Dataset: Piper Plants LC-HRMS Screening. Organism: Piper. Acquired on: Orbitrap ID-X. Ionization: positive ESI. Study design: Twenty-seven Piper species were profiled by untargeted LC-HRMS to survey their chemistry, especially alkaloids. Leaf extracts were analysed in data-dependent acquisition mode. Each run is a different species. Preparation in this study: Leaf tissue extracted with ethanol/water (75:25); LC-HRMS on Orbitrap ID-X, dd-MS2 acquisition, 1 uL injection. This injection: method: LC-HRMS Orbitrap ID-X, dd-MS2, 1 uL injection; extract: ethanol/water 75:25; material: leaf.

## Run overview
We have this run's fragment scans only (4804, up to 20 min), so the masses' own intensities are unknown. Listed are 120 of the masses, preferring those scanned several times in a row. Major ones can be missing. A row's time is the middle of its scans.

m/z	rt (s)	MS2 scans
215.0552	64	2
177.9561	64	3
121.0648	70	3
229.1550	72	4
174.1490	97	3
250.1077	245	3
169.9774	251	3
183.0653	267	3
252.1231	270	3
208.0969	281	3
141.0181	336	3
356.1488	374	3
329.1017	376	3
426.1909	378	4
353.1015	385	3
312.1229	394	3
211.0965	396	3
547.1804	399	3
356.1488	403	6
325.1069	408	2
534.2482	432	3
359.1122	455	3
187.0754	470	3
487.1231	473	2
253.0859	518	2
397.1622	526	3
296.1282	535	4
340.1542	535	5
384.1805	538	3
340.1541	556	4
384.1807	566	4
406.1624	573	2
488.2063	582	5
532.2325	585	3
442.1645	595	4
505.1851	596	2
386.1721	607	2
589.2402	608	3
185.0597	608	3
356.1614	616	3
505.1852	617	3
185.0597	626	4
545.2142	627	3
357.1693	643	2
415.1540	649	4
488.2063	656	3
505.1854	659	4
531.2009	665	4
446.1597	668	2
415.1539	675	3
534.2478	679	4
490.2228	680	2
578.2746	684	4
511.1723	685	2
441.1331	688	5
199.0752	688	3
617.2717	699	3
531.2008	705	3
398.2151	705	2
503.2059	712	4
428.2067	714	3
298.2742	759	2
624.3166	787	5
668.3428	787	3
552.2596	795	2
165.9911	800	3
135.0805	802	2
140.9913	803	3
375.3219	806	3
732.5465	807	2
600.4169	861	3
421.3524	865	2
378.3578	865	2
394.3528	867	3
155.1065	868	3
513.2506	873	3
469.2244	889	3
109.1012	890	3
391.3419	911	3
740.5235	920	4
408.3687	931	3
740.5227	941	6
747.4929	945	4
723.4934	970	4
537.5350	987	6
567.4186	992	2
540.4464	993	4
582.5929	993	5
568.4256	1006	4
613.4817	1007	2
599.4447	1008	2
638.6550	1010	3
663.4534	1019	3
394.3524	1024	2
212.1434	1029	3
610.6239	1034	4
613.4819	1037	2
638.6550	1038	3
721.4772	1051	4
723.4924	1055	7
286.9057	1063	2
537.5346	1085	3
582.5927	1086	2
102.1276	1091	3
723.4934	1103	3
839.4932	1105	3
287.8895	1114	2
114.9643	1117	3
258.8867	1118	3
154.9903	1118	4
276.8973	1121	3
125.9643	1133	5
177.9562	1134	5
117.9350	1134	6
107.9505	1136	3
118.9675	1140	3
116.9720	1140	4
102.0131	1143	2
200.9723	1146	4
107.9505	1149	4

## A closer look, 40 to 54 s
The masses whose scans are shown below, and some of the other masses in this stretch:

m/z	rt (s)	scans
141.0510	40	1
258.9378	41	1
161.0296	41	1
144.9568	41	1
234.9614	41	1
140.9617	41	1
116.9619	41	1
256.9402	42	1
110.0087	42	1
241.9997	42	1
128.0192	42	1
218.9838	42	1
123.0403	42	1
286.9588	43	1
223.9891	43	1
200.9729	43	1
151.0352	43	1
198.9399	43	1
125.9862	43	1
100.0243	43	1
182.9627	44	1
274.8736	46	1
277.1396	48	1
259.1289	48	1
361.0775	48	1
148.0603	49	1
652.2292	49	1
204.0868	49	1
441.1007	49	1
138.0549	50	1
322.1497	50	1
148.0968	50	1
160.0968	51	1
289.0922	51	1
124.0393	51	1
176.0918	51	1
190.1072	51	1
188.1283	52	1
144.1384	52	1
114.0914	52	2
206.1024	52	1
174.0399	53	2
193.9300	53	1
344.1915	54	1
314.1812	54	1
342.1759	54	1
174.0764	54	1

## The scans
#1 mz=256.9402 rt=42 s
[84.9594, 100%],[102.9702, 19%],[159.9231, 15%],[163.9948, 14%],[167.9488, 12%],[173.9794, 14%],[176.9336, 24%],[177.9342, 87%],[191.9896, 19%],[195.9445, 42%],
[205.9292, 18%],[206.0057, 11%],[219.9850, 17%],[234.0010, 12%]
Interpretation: Likely inorganic or metal-containing ion.

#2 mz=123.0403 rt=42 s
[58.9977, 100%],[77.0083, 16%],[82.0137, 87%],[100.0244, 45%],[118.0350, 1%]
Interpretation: Likely magnesium adduct ion: MgC4H7N2O+.

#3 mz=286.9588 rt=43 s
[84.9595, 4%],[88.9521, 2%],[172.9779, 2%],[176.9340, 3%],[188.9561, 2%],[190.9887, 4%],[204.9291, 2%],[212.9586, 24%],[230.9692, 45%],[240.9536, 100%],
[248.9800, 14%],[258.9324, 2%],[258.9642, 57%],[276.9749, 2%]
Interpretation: Likely inorganic or metal-containing ion.

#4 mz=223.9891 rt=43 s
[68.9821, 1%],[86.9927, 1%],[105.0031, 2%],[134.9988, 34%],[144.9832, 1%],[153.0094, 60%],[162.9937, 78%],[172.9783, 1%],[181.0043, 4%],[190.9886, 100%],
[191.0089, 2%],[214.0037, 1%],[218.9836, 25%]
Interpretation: Likely calcium adduct ion: CaC10H4N2O2+.

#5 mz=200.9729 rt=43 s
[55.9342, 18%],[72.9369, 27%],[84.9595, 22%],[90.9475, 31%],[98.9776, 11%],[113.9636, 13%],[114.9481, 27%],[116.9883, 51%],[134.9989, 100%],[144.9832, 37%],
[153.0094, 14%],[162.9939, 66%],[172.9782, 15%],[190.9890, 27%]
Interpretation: Tentative composition C11H2ClO2+. Some main peaks are unassigned, so the spectrum may be mixed.

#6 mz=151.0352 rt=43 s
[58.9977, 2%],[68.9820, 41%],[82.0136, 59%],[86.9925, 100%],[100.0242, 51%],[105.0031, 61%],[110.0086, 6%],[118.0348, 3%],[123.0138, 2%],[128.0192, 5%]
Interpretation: Likely magnesium adduct ion: MgC5H7N2O2+.

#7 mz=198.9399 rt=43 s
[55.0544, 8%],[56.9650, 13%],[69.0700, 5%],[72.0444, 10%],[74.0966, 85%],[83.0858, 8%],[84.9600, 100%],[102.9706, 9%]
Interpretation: Not annotated.

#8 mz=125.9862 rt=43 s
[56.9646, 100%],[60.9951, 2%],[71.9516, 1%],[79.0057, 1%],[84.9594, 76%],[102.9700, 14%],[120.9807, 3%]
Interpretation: Likely inorganic or metal-containing ion.

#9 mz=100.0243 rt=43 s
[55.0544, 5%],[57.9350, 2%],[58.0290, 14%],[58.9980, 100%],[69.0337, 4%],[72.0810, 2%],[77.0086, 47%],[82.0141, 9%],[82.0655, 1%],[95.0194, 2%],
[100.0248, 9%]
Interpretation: Likely magnesium adduct ion: MgC2H6NO2+. A better scan would help confirm this.

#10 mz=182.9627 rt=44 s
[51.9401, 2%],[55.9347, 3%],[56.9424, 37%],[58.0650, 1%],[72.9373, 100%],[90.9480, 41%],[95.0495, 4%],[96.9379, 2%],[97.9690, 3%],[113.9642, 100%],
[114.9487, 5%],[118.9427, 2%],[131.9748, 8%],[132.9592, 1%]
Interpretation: Likely inorganic or metal-containing ion.

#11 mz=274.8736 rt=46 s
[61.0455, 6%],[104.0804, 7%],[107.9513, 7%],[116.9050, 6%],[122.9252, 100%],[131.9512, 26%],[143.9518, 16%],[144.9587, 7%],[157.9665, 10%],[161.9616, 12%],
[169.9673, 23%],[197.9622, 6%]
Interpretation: Likely inorganic or metal-containing ion.

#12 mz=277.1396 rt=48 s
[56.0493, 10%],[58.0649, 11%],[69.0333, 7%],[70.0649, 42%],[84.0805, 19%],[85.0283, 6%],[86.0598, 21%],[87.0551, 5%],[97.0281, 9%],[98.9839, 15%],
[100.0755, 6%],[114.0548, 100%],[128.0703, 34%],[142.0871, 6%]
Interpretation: Tentative composition C11H21N2O6+.
Fragment ions:
- 128.0703 C6H10NO2+
- 114.0548 C5H8NO2+
- 100.0755 C5H10NO+
- 97.0281 C5H5O2+
- 87.0551 C3H7N2O+
- 86.0598 C4H8NO+
- 85.0283 C4H5O2+
- 84.0805 C5H10N+
- 70.0649 C4H8N+
- 69.0333 C4H5O+
- 58.0649 C3H8N+
- 56.0493 C3H6N+

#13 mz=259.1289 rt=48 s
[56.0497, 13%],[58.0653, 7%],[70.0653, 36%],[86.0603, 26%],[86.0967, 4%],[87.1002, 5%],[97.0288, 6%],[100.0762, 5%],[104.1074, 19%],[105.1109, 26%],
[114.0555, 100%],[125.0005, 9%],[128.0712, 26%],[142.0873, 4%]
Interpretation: The ion is C11H19N2O5+.
Fragment ions:
- 128.0712 C6H10NO2+
- 114.0555 C5H8NO2+
- 104.1074 C5H14NO+
- 100.0762 C5H10NO+
- 97.0288 C5H5O2+
- 86.0967 C5H12N+
- 86.0603 C4H8NO+
- 70.0653 C4H8N+
- 58.0653 C3H8N+
- 56.0497 C3H6N+

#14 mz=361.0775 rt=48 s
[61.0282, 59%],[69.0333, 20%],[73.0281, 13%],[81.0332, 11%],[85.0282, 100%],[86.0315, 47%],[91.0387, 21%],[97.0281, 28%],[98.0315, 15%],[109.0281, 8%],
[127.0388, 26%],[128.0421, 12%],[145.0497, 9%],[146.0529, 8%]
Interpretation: Low-mass fragments fit 145.0497 C6H9O4+, 127.0388 C6H7O3+, 109.0281 C6H5O2+, 97.0281 C5H5O2+, 91.0387 C3H7O3+, 85.0282 C4H5O2+, 81.0332 C5H5O+, 73.0281 C3H5O2+, 69.0333 C4H5O+, 61.0282 C2H5O2+.

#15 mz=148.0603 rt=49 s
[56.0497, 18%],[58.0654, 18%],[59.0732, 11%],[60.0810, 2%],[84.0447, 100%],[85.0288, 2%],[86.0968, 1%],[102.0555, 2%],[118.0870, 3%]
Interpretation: The ion is C5H10NO4+. Class: Carboxylic acids and derivatives.
Fragment ions:
- 84.0447 C4H6NO+
- 58.0654 C3H8N+
- 56.0497 C3H6N+

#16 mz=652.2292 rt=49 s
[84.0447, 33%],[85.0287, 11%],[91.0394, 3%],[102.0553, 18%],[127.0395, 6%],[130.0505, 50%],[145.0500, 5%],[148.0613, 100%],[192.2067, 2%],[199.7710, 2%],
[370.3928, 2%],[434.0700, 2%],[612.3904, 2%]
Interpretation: Low-mass fragments fit 148.0613 C6H6N5+, 85.0287 C4H5O2+, 84.0447 C4H6NO+. Possible markers: 84.0447 (glutamate or glutamine fragment).

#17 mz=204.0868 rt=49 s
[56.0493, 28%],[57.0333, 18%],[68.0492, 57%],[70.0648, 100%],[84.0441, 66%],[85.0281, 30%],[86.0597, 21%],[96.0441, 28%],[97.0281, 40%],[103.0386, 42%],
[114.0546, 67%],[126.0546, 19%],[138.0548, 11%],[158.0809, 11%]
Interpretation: The ion is C8H14NO5+.
Fragment ions:
- 158.0809 C7H12NO3+
- 138.0548 C7H8NO2+
- 126.0546 C6H8NO2+
- 114.0546 C5H8NO2+
- 103.0386 C4H7O3+
- 97.0281 C5H5O2+
- 96.0441 C5H6NO+
- 86.0597 C4H8NO+
- 85.0281 C4H5O2+
- 84.0441 C4H6NO+
- 70.0648 C4H8N+
- 68.0492 C4H6N+
- 57.0333 C3H5O+
- 56.0493 C3H6N+

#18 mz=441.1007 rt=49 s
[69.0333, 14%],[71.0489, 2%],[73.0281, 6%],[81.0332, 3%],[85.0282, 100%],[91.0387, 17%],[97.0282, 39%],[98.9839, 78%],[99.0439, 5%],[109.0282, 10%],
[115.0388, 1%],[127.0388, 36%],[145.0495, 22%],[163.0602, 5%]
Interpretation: Likely formula C12H25O15P ([M+H]+, ion C12H26O15P+).
Fragment ions:
- 163.0602 C6H11O5+
- 145.0495 C6H9O4+
- 127.0388 C6H7O3+
- 109.0282 C6H5O2+
- 99.0439 C5H7O2+
- 98.9839 H4O4P+
- 97.0282 C5H5O2+
- 91.0387 C3H7O3+
- 85.0282 C4H5O2+
- 73.0281 C3H5O2+
- 69.0333 C4H5O+

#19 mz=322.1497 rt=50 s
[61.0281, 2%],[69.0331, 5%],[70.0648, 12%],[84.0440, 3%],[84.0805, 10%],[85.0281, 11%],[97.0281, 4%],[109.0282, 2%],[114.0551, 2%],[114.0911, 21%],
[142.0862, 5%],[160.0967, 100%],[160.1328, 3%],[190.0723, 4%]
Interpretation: The ion is C13H24NO8+.
Fragment ions:
- 160.0967 C7H14NO3+
- 142.0862 C7H12NO2+
- 114.0911 C6H12NO+
- 97.0281 C5H5O2+
- 85.0281 C4H5O2+
- 84.0805 C5H10N+
- 70.0648 C4H8N+
- 69.0331 C4H5O+

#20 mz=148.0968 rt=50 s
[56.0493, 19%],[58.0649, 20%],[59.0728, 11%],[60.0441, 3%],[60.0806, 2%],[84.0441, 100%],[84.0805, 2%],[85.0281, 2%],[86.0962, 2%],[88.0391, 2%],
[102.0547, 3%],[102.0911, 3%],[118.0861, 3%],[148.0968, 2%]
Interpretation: The ion is C6H14NO3+.
Fragment ions:
- 148.0968 C6H14NO3+ precursor
- 84.0441 C4H6NO+
- 58.0649 C3H8N+
- 56.0493 C3H6N+

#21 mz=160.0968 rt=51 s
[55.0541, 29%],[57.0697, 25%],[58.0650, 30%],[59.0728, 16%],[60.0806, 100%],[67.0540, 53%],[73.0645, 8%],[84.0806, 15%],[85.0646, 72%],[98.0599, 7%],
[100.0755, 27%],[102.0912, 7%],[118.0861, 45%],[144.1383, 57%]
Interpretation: Likely formula C7H13NO3 ([M+H]+, ion C7H14NO3+).
Fragment ions:
- 118.0861 C5H12NO2+
- 102.0912 C5H12NO+
- 100.0755 C5H10NO+
- 98.0599 C5H8NO+
- 85.0646 C5H9O+
- 84.0806 C5H10N+
- 73.0645 C4H9O+
- 67.0540 C5H7+
- 60.0806 C3H10N+
- 58.0650 C3H8N+
- 57.0697 C4H9+
- 55.0541 C4H7+

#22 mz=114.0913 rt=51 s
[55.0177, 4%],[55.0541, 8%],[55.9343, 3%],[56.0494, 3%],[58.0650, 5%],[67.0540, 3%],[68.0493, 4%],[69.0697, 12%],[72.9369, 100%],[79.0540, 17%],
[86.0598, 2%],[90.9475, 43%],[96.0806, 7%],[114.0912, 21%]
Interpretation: The ion is C6H12NO+. Some main peaks are unassigned, so the spectrum may be mixed.

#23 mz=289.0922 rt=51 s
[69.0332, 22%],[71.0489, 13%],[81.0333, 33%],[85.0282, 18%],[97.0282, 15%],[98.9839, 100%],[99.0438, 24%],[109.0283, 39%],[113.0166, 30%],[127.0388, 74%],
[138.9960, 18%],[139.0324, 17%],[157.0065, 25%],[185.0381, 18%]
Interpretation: Tentative composition C12H17O8+.
Fragment ions:
- 127.0388 C6H7O3+
- 109.0283 C6H5O2+
- 99.0438 C5H7O2+
- 97.0282 C5H5O2+
- 85.0282 C4H5O2+
- 81.0333 C5H5O+
- 71.0489 C4H7O+
- 69.0332 C4H5O+

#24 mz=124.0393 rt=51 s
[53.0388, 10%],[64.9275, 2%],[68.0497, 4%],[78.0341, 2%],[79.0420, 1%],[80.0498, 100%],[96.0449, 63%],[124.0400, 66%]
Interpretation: [M+H]+, C6H5NO2, O=C(O)c1cccnc1, nicotinic acid [level 2] Could also be Isonicotinic acid (O=C(O)c1ccncc1).
Fragment ions:
- 124.0400 C6H6NO2+ precursor
- 96.0449 C5H6NO+
- 80.0498 C5H6N+
- 78.0341 C5H4N+
- 68.0497 C4H6N+
- 53.0388 C4H5+

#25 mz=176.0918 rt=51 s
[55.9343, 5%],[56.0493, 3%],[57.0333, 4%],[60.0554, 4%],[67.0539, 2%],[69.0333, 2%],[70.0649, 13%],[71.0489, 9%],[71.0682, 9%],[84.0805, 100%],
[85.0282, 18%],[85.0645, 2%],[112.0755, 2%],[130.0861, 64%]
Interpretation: Likely formula C7H13NO4 ([M+H]+, ion C7H14NO4+).
Fragment ions:
- 130.0861 C6H12NO2+
- 85.0282 C4H5O2+
- 84.0805 C5H10N+
- 71.0489 C4H7O+
- 70.0649 C4H8N+
- 57.0333 C3H5O+

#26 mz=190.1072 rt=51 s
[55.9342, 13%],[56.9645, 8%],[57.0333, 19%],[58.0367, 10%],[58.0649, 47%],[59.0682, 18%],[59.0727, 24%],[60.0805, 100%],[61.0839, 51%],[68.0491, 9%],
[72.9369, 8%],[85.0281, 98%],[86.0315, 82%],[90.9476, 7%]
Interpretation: The ion is C8H16NO4+.
Fragment ions:
- 85.0281 C4H5O2+
- 68.0491 C4H6N+
- 60.0805 C3H10N+
- 58.0649 C3H8N+
- 57.0333 C3H5O+

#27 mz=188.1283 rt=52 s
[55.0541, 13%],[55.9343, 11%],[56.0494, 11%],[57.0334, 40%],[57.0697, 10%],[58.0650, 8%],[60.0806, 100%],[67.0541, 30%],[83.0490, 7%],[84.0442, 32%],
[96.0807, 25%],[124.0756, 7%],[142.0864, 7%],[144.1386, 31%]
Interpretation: The ion is C9H18NO3+.
Fragment ions:
- 144.1386 C8H18NO+
- 142.0864 C7H12NO2+
- 124.0756 C7H10NO+
- 96.0807 C6H10N+
- 84.0442 C4H6NO+
- 83.0490 C5H7O+
- 67.0541 C5H7+
- 60.0806 C3H10N+
- 58.0650 C3H8N+
- 57.0697 C4H9+
- 57.0334 C3H5O+
- 56.0494 C3H6N+
- 55.0541 C4H7+

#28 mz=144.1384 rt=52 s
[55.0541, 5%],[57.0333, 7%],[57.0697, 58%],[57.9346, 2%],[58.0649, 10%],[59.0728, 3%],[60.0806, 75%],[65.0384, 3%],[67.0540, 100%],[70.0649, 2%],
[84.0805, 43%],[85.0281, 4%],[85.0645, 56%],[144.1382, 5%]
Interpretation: The ion is C8H18NO+.
Fragment ions:
- 144.1382 C8H18NO+ precursor
- 85.0645 C5H9O+
- 84.0805 C5H10N+
- 67.0540 C5H7+
- 60.0806 C3H10N+
- 58.0649 C3H8N+
- 57.0697 C4H9+
- 57.0333 C3H5O+
- 55.0541 C4H7+

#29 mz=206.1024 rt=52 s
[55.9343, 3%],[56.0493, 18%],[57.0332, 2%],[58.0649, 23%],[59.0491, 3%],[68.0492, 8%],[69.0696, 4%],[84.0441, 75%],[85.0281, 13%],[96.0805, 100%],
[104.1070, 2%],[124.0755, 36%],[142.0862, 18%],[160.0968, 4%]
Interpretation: Likely formula C8H15NO5 ([M+H]+, ion C8H16NO5+). Class: Carboxylic acids and derivatives.
Fragment ions:
- 160.0968 C7H14NO3+
- 142.0862 C7H12NO2+
- 124.0755 C7H10NO+
- 96.0805 C6H10N+
- 85.0281 C4H5O2+
- 84.0441 C4H6NO+
- 69.0696 C5H9+
- 68.0492 C4H6N+
- 58.0649 C3H8N+
- 56.0493 C3H6N+
Ranked candidates for C8H15NO5 [M+H]+:
- 2-(2-hydroxypropylamino)pentanedioic acid, CC(O)CNC(CCC(=O)O)C(=O)O: 0.19
- other: 0.81

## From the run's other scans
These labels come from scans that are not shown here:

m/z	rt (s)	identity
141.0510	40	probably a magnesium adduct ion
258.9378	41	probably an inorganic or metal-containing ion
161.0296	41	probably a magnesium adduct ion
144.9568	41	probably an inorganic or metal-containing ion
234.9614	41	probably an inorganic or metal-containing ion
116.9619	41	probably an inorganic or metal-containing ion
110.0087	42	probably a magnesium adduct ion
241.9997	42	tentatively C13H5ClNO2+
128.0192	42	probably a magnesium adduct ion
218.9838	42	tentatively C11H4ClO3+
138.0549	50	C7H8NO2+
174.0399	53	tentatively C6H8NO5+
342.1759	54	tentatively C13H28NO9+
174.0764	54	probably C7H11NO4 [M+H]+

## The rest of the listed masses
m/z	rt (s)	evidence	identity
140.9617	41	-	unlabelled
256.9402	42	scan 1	probably an inorganic or metal-containing ion
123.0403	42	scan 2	probably a magnesium adduct ion
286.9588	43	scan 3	probably an inorganic or metal-containing ion
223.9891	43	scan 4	probably a calcium adduct ion
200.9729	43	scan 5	tentatively C11H2ClO2+ (the spectrum may be mixed)
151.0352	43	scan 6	probably a magnesium adduct ion
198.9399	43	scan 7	unlabelled
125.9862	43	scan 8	probably an inorganic or metal-containing ion
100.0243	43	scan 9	probably a magnesium adduct ion
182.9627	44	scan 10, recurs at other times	probably an inorganic or metal-containing ion (perhaps background, or a peak's tail)
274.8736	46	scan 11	probably an inorganic or metal-containing ion
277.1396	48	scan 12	tentatively C11H21N2O6+
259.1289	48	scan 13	C11H19N2O5+
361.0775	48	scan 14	unlabelled
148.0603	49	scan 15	C5H10NO4+
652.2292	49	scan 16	unlabelled
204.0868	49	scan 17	C8H14NO5+
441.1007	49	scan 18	probably C12H25O15P [M+H]+
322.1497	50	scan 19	C13H24NO8+
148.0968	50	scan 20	C6H14NO3+
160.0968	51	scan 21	probably C7H13NO3 [M+H]+
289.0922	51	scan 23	tentatively C12H17O8+
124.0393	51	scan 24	putatively nicotinic acid or an isomer, C6H5NO2 [M+H]+
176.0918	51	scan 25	probably C7H13NO4 [M+H]+
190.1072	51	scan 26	C8H16NO4+
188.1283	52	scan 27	C9H18NO3+
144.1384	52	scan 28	C8H18NO+
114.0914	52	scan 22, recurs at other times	probably C6H12NO+ (the spectrum may be mixed) (perhaps background, or a peak's tail)
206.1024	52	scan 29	probably C8H15NO5 [M+H]+
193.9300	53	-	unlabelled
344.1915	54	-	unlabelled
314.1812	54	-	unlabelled